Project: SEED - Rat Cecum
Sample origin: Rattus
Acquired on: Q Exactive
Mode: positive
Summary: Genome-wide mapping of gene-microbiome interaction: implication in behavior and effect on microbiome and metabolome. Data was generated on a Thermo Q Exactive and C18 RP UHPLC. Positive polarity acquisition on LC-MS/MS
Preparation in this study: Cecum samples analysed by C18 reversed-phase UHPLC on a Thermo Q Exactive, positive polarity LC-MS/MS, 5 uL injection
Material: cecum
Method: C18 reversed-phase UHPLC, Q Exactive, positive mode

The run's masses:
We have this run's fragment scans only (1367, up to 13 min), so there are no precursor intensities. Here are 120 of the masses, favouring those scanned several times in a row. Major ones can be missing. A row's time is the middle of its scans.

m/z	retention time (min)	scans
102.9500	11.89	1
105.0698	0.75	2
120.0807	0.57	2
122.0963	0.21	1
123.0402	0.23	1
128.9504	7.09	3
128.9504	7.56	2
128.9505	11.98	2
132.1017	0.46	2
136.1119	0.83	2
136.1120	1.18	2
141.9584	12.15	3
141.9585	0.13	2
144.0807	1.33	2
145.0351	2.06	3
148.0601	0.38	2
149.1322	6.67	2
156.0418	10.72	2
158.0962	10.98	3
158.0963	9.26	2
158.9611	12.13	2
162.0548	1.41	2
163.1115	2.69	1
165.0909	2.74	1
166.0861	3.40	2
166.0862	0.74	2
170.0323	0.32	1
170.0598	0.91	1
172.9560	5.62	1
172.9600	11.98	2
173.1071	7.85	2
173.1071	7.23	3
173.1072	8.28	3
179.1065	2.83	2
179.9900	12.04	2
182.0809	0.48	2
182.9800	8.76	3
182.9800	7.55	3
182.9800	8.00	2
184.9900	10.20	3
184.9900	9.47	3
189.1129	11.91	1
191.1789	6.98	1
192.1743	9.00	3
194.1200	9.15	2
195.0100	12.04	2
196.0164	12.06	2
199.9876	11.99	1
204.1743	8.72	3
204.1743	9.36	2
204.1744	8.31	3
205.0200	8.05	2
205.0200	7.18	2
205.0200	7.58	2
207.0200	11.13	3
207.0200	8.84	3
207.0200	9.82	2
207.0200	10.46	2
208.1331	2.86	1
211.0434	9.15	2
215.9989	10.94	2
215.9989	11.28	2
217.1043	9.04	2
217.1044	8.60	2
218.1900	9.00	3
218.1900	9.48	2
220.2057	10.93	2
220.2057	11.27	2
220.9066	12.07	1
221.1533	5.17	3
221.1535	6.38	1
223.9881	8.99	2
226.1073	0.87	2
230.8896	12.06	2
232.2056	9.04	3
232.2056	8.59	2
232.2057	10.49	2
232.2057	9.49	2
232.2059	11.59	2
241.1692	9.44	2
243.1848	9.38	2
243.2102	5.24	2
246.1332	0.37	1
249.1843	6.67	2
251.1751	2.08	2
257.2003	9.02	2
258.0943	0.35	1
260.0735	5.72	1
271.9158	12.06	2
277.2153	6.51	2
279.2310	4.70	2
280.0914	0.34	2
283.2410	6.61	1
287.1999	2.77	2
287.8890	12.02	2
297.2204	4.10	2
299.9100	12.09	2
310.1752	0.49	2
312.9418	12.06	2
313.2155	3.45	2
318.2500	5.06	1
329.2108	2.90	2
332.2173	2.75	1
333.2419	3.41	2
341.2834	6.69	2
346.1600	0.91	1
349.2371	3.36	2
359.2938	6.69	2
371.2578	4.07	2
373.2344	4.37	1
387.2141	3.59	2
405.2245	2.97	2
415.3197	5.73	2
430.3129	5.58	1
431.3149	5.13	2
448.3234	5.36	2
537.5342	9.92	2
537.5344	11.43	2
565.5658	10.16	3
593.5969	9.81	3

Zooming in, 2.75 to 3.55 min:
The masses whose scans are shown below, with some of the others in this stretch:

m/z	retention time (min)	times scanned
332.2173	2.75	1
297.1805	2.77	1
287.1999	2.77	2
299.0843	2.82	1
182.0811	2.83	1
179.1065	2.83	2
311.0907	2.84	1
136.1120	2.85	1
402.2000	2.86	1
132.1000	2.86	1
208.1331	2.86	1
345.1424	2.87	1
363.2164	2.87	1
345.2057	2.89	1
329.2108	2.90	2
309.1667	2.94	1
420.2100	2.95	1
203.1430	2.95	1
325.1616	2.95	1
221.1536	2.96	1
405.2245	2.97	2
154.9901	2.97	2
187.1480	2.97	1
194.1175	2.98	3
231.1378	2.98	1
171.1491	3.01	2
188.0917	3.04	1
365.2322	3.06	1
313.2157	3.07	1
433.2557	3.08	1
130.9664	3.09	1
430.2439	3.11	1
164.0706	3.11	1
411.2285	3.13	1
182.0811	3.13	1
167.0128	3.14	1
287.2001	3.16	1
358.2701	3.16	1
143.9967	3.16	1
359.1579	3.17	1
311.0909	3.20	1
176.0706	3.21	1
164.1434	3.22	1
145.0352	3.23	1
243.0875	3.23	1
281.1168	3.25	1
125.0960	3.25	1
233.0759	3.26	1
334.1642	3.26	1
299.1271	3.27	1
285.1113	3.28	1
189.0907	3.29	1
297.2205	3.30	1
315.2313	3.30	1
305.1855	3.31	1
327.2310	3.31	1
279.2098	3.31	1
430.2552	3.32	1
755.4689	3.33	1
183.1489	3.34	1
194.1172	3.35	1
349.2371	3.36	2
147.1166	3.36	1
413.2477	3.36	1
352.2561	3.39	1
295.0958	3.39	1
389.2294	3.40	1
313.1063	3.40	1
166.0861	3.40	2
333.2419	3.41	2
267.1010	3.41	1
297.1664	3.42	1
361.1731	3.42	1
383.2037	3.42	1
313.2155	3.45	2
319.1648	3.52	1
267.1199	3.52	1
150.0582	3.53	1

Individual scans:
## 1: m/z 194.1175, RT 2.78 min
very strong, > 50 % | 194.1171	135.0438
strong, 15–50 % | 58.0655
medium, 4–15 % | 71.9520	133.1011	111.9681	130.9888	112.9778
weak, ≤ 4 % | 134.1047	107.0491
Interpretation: Assigned ions: 135.0438 C8H7O2+, 58.0655 C3H8N+. C11H16NO2+; most likely C11H16NO2 as [M]+. No structure assigned.
Possible structures for C11H16NO2 [M]+ (probability):
  (4-carboxyphenyl)methyl-trimethylazanium, C[N+](C)(C)Cc1ccc(C(=O)O)cc1 (0.48)
  (3-carboxyphenyl)methyl-trimethylazanium, C[N+](C)(C)Cc1cccc(C(=O)O)c1 (0.03)
  not listed (0.49)

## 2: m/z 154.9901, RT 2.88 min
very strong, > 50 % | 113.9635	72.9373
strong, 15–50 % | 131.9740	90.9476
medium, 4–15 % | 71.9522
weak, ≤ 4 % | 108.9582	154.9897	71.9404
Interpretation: Likely inorganic or metal-containing ion.

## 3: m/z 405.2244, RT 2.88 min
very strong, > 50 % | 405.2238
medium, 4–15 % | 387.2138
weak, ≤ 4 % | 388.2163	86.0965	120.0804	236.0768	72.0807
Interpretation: C21H34NaO6+; most likely C21H34O6 as [M+Na]+. No structure assigned. A better scan would help confirm this.
Possible structures for C21H34O6 [M+Na]+ (probability):
  Sarcostin, CC(O)C1(O)CCC2(O)C3(O)CC=C4CC(O)CCC4(C)C3CC(O)C12C (0.14)
  CC(O)C1(O)CCC2(O)C3CC=C4CC(O)CCC4(C)C3C(O)C2(O)C1C (0.03)
  not listed (0.83)

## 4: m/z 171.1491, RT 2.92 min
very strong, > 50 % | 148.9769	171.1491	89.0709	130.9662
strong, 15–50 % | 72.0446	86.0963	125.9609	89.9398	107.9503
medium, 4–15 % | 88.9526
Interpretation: Best ion formula, uncertain: C9H19N2O+.

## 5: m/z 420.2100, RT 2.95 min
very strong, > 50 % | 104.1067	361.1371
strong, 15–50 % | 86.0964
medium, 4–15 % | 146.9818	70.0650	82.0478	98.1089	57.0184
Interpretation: Peaks explained: 361.1371 C14H27NaO7P+, 104.1067 C5H14NO+, 86.0964 C5H12N+. Tentatively the lipid LPC 9:0 (C17H36NO7P, [M+Na]+).

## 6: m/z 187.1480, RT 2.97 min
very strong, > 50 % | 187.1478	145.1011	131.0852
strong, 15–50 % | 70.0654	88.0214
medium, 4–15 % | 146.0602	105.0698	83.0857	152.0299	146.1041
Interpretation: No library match. No confident formula. Losses from the precursor: C3H6 to 145.1011, C4H8 to 131.0852. Low-mass fragments fit 145.1011 C11H13+, 131.0852 C10H11+, 105.0698 C8H9+, 83.0857 C6H11+.

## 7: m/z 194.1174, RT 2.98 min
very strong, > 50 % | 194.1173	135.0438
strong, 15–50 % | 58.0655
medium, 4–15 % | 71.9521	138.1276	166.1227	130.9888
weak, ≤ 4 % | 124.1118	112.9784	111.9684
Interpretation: Fragments: 138.1276 C9H16N+, 135.0438 C8H7O2+, 58.0655 C3H8N+. C11H16NO2+; most likely C11H16NO2 as [M]+. No structure assigned.
Possible structures for C11H16NO2 [M]+ (probability):
  (4-carboxyphenyl)methyl-trimethylazanium, C[N+](C)(C)Cc1ccc(C(=O)O)cc1 (0.48)
  (3-carboxyphenyl)methyl-trimethylazanium, C[N+](C)(C)Cc1cccc(C(=O)O)c1 (0.03)
  not listed (0.49)

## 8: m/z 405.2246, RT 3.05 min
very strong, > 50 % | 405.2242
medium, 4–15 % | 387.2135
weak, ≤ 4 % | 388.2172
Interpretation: C21H34NaO6+; most likely C21H34O6 as [M+Na]+. No structure assigned.
Possible structures for C21H34O6 [M+Na]+ (probability):
  Sarcostin, CC(O)C1(O)CCC2(O)C3(O)CC=C4CC(O)CCC4(C)C3CC(O)C12C (0.16)
  CC(O)C1(O)CCC2(O)C3CC=C4CC(O)CCC4(C)C3C(O)C2(O)C1C (0.03)
  not listed (0.81)

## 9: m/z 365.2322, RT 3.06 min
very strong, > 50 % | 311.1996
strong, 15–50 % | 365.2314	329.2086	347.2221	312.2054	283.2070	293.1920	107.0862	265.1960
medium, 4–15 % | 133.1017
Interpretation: Peaks explained: 347.2221 C21H31O4+, 311.1996 C21H27O2+, 107.0862 C8H11+. C21H33O5+; most likely C21H32O5 as [M+H]+. No structure assigned.
Possible structures for C21H32O5 [M+H]+ (probability):
  3a,11b,21-Trihydroxy-20-oxo-5b-pregnan-18-al, CC12CCC(O)CC1CCC1C2C(O)CC2(C=O)C(C(=O)CO)CCC12 (0.27)
  Tetrahydrocortisone, CC12CCC(O)CC1CCC1C2C(=O)CC2(C)C1CCC2(O)C(=O)CO (0.16)
  Tetrahydroaldosterone, CC12CCC(O)CC1CCC1C2C2CC3(C(O)O2)C(C(=O)CO)CCC13 (0.05)
  not listed (0.52)

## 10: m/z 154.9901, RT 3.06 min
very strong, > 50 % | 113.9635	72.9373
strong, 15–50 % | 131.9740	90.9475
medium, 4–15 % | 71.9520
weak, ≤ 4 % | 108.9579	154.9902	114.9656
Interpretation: Likely inorganic or metal-containing ion.

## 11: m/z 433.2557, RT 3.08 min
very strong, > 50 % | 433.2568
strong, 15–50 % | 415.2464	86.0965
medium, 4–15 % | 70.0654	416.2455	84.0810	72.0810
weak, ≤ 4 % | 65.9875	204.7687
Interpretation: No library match. No confident formula. Losses from the precursor: H2O to 415.2464. Low-mass fragments fit 86.0965 C5H12N+, 84.0810 C5H10N+, 72.0810 C4H10N+, 70.0654 C4H8N+. Often a marker: 86.0965 (leucine or isoleucine immonium), 70.0654 (proline immonium); isomers are possible.

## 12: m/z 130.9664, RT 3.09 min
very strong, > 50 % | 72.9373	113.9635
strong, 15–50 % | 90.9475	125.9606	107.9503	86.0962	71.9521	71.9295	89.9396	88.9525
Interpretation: Likely inorganic or metal-containing ion.

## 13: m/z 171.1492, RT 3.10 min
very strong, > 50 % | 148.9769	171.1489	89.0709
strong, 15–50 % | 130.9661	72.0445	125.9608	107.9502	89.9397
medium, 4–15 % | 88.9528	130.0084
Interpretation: Assigned product ions: 89.0709 C3H9N2O+, 72.0445 C3H6NO+. Best ion formula, uncertain: C9H19N2O+. Some main peaks are unassigned, so the spectrum may be mixed.

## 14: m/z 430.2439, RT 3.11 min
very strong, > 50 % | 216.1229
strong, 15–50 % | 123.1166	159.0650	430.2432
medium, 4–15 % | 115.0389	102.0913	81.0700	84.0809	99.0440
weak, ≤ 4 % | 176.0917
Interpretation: Fragments: 216.1229 C10H18NO4+, 159.0650 C7H11O4+, 123.1166 C9H15+, 115.0389 C5H7O3+, 102.0913 C5H12NO+, 81.0700 C6H9+. Likely COC(=O)CCC(=O)OCCN1C(C)(C)CC(OC(=O)CCC(=O)OC)CC1(C)C (C21H35NO8, [M+H]+). Likely class: Carboxylic acids and derivatives.
Possible structures for C21H35NO8 [M+H]+ (probability):
  COC(=O)CCC(=O)OCCN1C(C)(C)CC(OC(=O)CCC(=O)OC)CC1(C)C (0.78)
  not listed (0.22)

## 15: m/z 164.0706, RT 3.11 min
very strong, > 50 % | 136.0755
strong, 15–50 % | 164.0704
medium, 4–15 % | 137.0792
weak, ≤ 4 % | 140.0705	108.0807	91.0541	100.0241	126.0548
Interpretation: Best ion formula, uncertain: C9H10NO2+. A better scan would help confirm this.

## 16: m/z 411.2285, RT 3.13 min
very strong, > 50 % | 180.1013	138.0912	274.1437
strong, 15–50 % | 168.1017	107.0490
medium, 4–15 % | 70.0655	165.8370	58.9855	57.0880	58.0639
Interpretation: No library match. Ranked ion formulas (unconfirmed): C24H31N2O4+ 0.17. Low-mass fragments fit 138.0912 C8H12NO+, 107.0490 C7H7O+, 70.0655 C4H8N+.

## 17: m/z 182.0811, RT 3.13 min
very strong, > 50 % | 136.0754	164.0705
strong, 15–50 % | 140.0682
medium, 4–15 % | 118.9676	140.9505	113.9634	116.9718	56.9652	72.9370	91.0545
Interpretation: Fragments: 164.0705 C9H10NO2+, 136.0754 C8H10NO+, 91.0545 C7H7+. C9H12NO3+; most likely C9H11NO3 as [M+H]+. No structure assigned.
Possible structures for C9H11NO3 [M+H]+ (probability):
  Tyrosine, NC(Cc1ccc(O)cc1)C(=O)O (0.13)
  not listed (0.87)

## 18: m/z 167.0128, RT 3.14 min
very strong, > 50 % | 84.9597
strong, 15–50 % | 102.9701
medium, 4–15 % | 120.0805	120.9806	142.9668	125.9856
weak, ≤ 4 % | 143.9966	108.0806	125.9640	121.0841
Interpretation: Reads as calcium adduct ion (CaC5H7N2O2+).

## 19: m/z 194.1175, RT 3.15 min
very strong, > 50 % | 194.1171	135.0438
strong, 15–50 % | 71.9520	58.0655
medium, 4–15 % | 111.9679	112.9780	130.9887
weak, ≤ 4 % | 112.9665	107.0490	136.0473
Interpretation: C11H16NO2+; most likely C11H16NO2 as [M]+. No structure assigned.
Possible structures for C11H16NO2 [M]+ (probability):
  (4-carboxyphenyl)methyl-trimethylazanium, C[N+](C)(C)Cc1ccc(C(=O)O)cc1 (0.48)
  (3-carboxyphenyl)methyl-trimethylazanium, C[N+](C)(C)Cc1cccc(C(=O)O)c1 (0.03)
  not listed (0.49)

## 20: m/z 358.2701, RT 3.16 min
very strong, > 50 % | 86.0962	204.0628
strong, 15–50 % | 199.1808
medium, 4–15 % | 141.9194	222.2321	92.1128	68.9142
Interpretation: C18H36N3O4+; most likely C18H35N3O4 as [M+H]+. No structure assigned. A better scan would help confirm this.

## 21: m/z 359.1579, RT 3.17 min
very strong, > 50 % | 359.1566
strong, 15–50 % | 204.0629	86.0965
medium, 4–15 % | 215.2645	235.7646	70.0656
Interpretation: C17H24N2NaO5+; most likely C17H24N2O5 as [M+Na]+. No structure assigned. A better scan would help confirm this.

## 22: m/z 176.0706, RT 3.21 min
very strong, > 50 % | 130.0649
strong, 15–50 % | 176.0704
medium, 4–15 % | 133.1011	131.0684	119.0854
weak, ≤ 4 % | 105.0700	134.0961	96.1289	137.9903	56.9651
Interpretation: Likely Indole-3-acetic acid, O=C(O)Cc1c[nH]c2ccccc12 (C10H9NO2, [M+H]+). Likely class: Indoles and derivatives.
Possible structures for C10H9NO2 [M+H]+ (probability):
  Indole-3-acetic acid, O=C(O)Cc1c[nH]c2ccccc12 (0.77)
  not listed (0.23)

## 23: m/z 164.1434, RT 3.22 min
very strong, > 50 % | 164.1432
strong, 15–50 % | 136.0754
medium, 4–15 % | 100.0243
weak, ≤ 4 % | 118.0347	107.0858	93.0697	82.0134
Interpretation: Ion formula C11H18N+; adduct and structure open. A better scan would help confirm this.

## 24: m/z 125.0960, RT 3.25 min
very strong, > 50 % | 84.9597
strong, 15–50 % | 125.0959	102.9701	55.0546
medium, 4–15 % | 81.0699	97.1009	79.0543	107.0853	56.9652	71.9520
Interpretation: Assigned product ions: 97.1009 C7H13+, 81.0699 C6H9+, 79.0543 C6H7+, 55.0546 C4H7+. C8H13O+; most likely C8H12O as [M+H]+. No structure assigned. Some main peaks are unassigned, so the spectrum may be mixed.

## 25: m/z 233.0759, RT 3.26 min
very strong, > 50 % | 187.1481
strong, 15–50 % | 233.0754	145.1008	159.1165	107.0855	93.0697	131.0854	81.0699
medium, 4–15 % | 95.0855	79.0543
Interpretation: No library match. No confident formula. Low-mass fragments fit 145.1008 C11H13+, 131.0854 C10H11+, 107.0855 C8H11+, 93.0697 C7H9+, 81.0699 C6H9+.

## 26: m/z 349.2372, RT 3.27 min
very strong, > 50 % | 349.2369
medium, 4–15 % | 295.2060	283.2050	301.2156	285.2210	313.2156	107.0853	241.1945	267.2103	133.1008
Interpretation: Assigned ions: 301.2156 C20H29O2+, 295.2060 C21H27O+, 283.2050 C20H27O+. [M+H]+ of C21H32O4; best candidate, uncertain: Alfadolone, CC12CC(=O)C3C(CCC4CC(O)CCC43C)C1CCC2C(=O)CO.
Possible structures for C21H32O4 [M+H]+ (probability):
  Alfadolone, CC12CC(=O)C3C(CCC4CC(O)CCC43C)C1CCC2C(=O)CO (0.61)
  CC(=O)C1(O)CCC2C3CCC4CC(O)CCC4(C)C3C(=O)CC21C (0.07)
  CC12CCCCC1CCC1C2C2CC3(C(O)O2)C(C(=O)CO)CCC13 (0.05)
  CC12CCC(O)CC1CCC1C2C(=O)CC2(C)C1CCC(=O)C2(C)O (0.04)
  not listed (0.23)

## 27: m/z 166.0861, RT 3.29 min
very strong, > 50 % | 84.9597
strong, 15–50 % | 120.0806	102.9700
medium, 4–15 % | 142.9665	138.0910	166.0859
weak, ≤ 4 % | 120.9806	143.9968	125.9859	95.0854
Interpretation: Fragment formulas: 138.0910 C8H12NO+, 120.0806 C8H10N+. Ion formula C9H12NO2+; adduct and structure open. Some main peaks are unassigned, so the spectrum may be mixed.

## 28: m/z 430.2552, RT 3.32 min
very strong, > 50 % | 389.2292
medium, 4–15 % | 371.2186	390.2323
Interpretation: Best ion formula, uncertain: C23H37NNaO5+. Another ion of the same compound would help confirm this.

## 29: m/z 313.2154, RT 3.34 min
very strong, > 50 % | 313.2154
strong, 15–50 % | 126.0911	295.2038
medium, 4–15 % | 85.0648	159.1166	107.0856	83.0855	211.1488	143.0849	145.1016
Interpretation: Assigned product ions: 159.1166 C12H15+, 107.0856 C8H11+, 85.0648 C5H9O+. Ion formula C21H29O2+; adduct and structure open.

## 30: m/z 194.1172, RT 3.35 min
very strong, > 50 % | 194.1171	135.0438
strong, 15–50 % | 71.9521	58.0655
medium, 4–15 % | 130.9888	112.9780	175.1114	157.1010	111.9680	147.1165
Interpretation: Peaks explained: 135.0438 C8H7O2+, 58.0655 C3H8N+. C11H16NO2+; most likely C11H16NO2 as [M]+. No structure assigned.
Possible structures for C11H16NO2 [M]+ (probability):
  (4-carboxyphenyl)methyl-trimethylazanium, C[N+](C)(C)Cc1ccc(C(=O)O)cc1 (0.48)
  (3-carboxyphenyl)methyl-trimethylazanium, C[N+](C)(C)Cc1cccc(C(=O)O)c1 (0.03)
  not listed (0.49)

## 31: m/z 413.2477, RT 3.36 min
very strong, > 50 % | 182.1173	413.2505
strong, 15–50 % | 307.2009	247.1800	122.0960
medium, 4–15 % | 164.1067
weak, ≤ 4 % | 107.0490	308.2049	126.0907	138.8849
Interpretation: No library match. No confident formula. Low-mass fragments fit 164.1067 C10H14NO+, 122.0960 C8H12N+.

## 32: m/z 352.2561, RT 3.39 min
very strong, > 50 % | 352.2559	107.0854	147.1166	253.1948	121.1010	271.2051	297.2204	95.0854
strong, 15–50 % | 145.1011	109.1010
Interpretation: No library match. No confident formula. Low-mass fragments fit 147.1166 C11H15+, 145.1011 C11H13+, 121.1010 C9H13+, 107.0854 C8H11+, 95.0854 C7H11+.

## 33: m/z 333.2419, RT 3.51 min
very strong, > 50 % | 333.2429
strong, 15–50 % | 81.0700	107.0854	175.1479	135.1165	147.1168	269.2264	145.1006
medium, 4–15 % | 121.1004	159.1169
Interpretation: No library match. No confident formula. Losses from the precursor: CH2O2 + H2O to 269.2264. Low-mass fragments fit 147.1168 C11H15+, 145.1006 C11H13+, 135.1165 C10H15+, 107.0854 C8H11+, 81.0700 C6H9+.

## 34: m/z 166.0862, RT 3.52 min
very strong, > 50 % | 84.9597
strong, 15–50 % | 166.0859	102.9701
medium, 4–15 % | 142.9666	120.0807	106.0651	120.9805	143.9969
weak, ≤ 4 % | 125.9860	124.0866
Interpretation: Fragment formulas: 120.0807 C8H10N+, 106.0651 C7H8N+. Ion formula C9H12NO2+; adduct and structure open. Some main peaks are unassigned, so the spectrum may be mixed.

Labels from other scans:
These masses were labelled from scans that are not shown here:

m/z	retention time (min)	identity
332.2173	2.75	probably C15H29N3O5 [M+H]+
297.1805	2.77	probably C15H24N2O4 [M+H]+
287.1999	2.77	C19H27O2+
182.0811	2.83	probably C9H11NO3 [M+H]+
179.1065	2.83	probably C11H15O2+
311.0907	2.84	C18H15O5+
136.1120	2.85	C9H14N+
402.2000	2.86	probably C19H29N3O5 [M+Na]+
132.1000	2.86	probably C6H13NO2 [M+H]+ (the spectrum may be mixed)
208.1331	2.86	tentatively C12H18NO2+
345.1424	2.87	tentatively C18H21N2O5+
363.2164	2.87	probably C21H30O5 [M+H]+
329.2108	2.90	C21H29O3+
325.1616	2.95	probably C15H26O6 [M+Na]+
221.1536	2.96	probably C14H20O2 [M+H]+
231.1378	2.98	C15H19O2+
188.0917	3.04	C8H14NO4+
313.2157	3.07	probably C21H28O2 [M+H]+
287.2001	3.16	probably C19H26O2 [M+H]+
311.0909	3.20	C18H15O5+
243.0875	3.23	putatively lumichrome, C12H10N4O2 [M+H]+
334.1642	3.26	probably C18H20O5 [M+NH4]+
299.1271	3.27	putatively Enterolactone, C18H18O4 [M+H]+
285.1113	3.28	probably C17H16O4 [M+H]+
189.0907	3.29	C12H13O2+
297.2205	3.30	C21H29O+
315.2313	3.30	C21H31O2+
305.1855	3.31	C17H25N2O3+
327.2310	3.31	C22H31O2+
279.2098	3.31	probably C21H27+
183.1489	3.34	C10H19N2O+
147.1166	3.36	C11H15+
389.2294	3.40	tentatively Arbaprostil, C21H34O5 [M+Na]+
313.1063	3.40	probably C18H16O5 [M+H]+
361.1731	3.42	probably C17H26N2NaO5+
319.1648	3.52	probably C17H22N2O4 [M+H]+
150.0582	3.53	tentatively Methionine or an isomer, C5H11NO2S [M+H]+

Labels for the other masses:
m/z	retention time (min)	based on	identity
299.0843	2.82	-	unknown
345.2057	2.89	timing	probably [M+H-H2O]+ of the molecule that gives 363.2164 (C21H30O5)
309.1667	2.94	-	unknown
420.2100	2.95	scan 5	tentatively LPC 9:0, C17H36NO7P [M+Na]+, often an added standard
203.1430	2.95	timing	probably [M+H-H2O]+ of the molecule that gives 221.1536 (C14H20O2)
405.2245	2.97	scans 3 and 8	probably C21H34O6 [M+Na]+
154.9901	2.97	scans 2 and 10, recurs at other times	probably an inorganic or metal-containing ion (perhaps background, or a peak's tail)
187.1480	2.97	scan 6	unknown
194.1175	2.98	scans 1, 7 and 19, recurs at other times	probably C11H16NO2 [M]+ (perhaps background, or a peak's tail)
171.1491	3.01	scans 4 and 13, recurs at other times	tentatively C9H19N2O+ (perhaps background, or a peak's tail)
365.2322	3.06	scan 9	probably C21H32O5 [M+H]+
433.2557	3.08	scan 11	unknown
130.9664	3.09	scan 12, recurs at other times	probably an inorganic or metal-containing ion (perhaps background, or a peak's tail)
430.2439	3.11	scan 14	likely COC(=O)CCC(=O)OCCN1C(C)(C)CC(OC(=O)CCC(=O)OC)CC1(C)C, C21H35NO8 [M+H]+, usually a lab contaminant
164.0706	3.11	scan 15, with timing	probably [M+H-H2O]+ of the molecule that gives 182.0811 (C9H11NO3)
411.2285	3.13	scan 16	unknown
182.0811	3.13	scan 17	probably C9H11NO3 [M+H]+
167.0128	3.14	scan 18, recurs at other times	probably a calcium adduct ion (perhaps background, or a peak's tail)
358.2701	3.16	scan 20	probably C18H35N3O4 [M+H]+
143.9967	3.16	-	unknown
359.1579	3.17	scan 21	probably C17H24N2O5 [M+Na]+
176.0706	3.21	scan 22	likely Indole-3-acetic acid, C10H9NO2 [M+H]+
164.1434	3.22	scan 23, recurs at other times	probably C11H18N+ (perhaps background, or a peak's tail)
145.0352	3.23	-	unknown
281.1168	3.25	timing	probably [M+H-H2O]+ of the molecule that gives 299.1271 (putatively Enterolactone)
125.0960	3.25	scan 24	probably C8H12O [M+H]+ (the spectrum may be mixed)
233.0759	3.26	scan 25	unknown
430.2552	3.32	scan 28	tentatively C23H37NNaO5+
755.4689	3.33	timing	probably [2M+Na]+ of the molecule that gives 389.2294 (tentatively Arbaprostil)
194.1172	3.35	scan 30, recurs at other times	probably C11H16NO2 [M]+ (perhaps background, or a peak's tail)
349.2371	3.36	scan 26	tentatively Alfadolone, C21H32O4 [M+H]+
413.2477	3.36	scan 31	unknown
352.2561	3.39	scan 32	unknown
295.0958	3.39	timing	probably [M+H-H2O]+ of the molecule that gives 313.1063 (C18H16O5)
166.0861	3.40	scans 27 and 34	probably C9H12NO2+ (the spectrum may be mixed)
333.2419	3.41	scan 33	unknown
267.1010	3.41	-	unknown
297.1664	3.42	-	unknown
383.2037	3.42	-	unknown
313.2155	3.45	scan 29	probably C21H29O2+
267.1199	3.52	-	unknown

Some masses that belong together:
- At 2.87 min, 2 masses probably come from one molecule, C21H30O5: 363.2164 [M+H]+ and 345.2057 [M+H-H2O]+.
- At 2.96 min, 2 masses probably come from one molecule, C14H20O2: 221.1536 [M+H]+ and 203.1430 [M+H-H2O]+.
- At 3.13 min, 2 masses probably come from one molecule, C9H11NO3: 182.0811 [M+H]+ and 164.0706 [M+H-H2O]+.
- At 3.27 min, 2 masses probably come from one molecule, putatively Enterolactone (C18H18O4): 299.1271 [M+H]+ and 281.1168 [M+H-H2O]+.
- At 3.40 min, 2 masses probably come from one molecule, tentatively Arbaprostil (C21H34O5): 389.2294 [M+Na]+ and 755.4689 [2M+Na]+.
- At 3.40 min, 2 masses probably come from one molecule, C18H16O5: 313.1063 [M+H]+ and 295.0958 [M+H-H2O]+.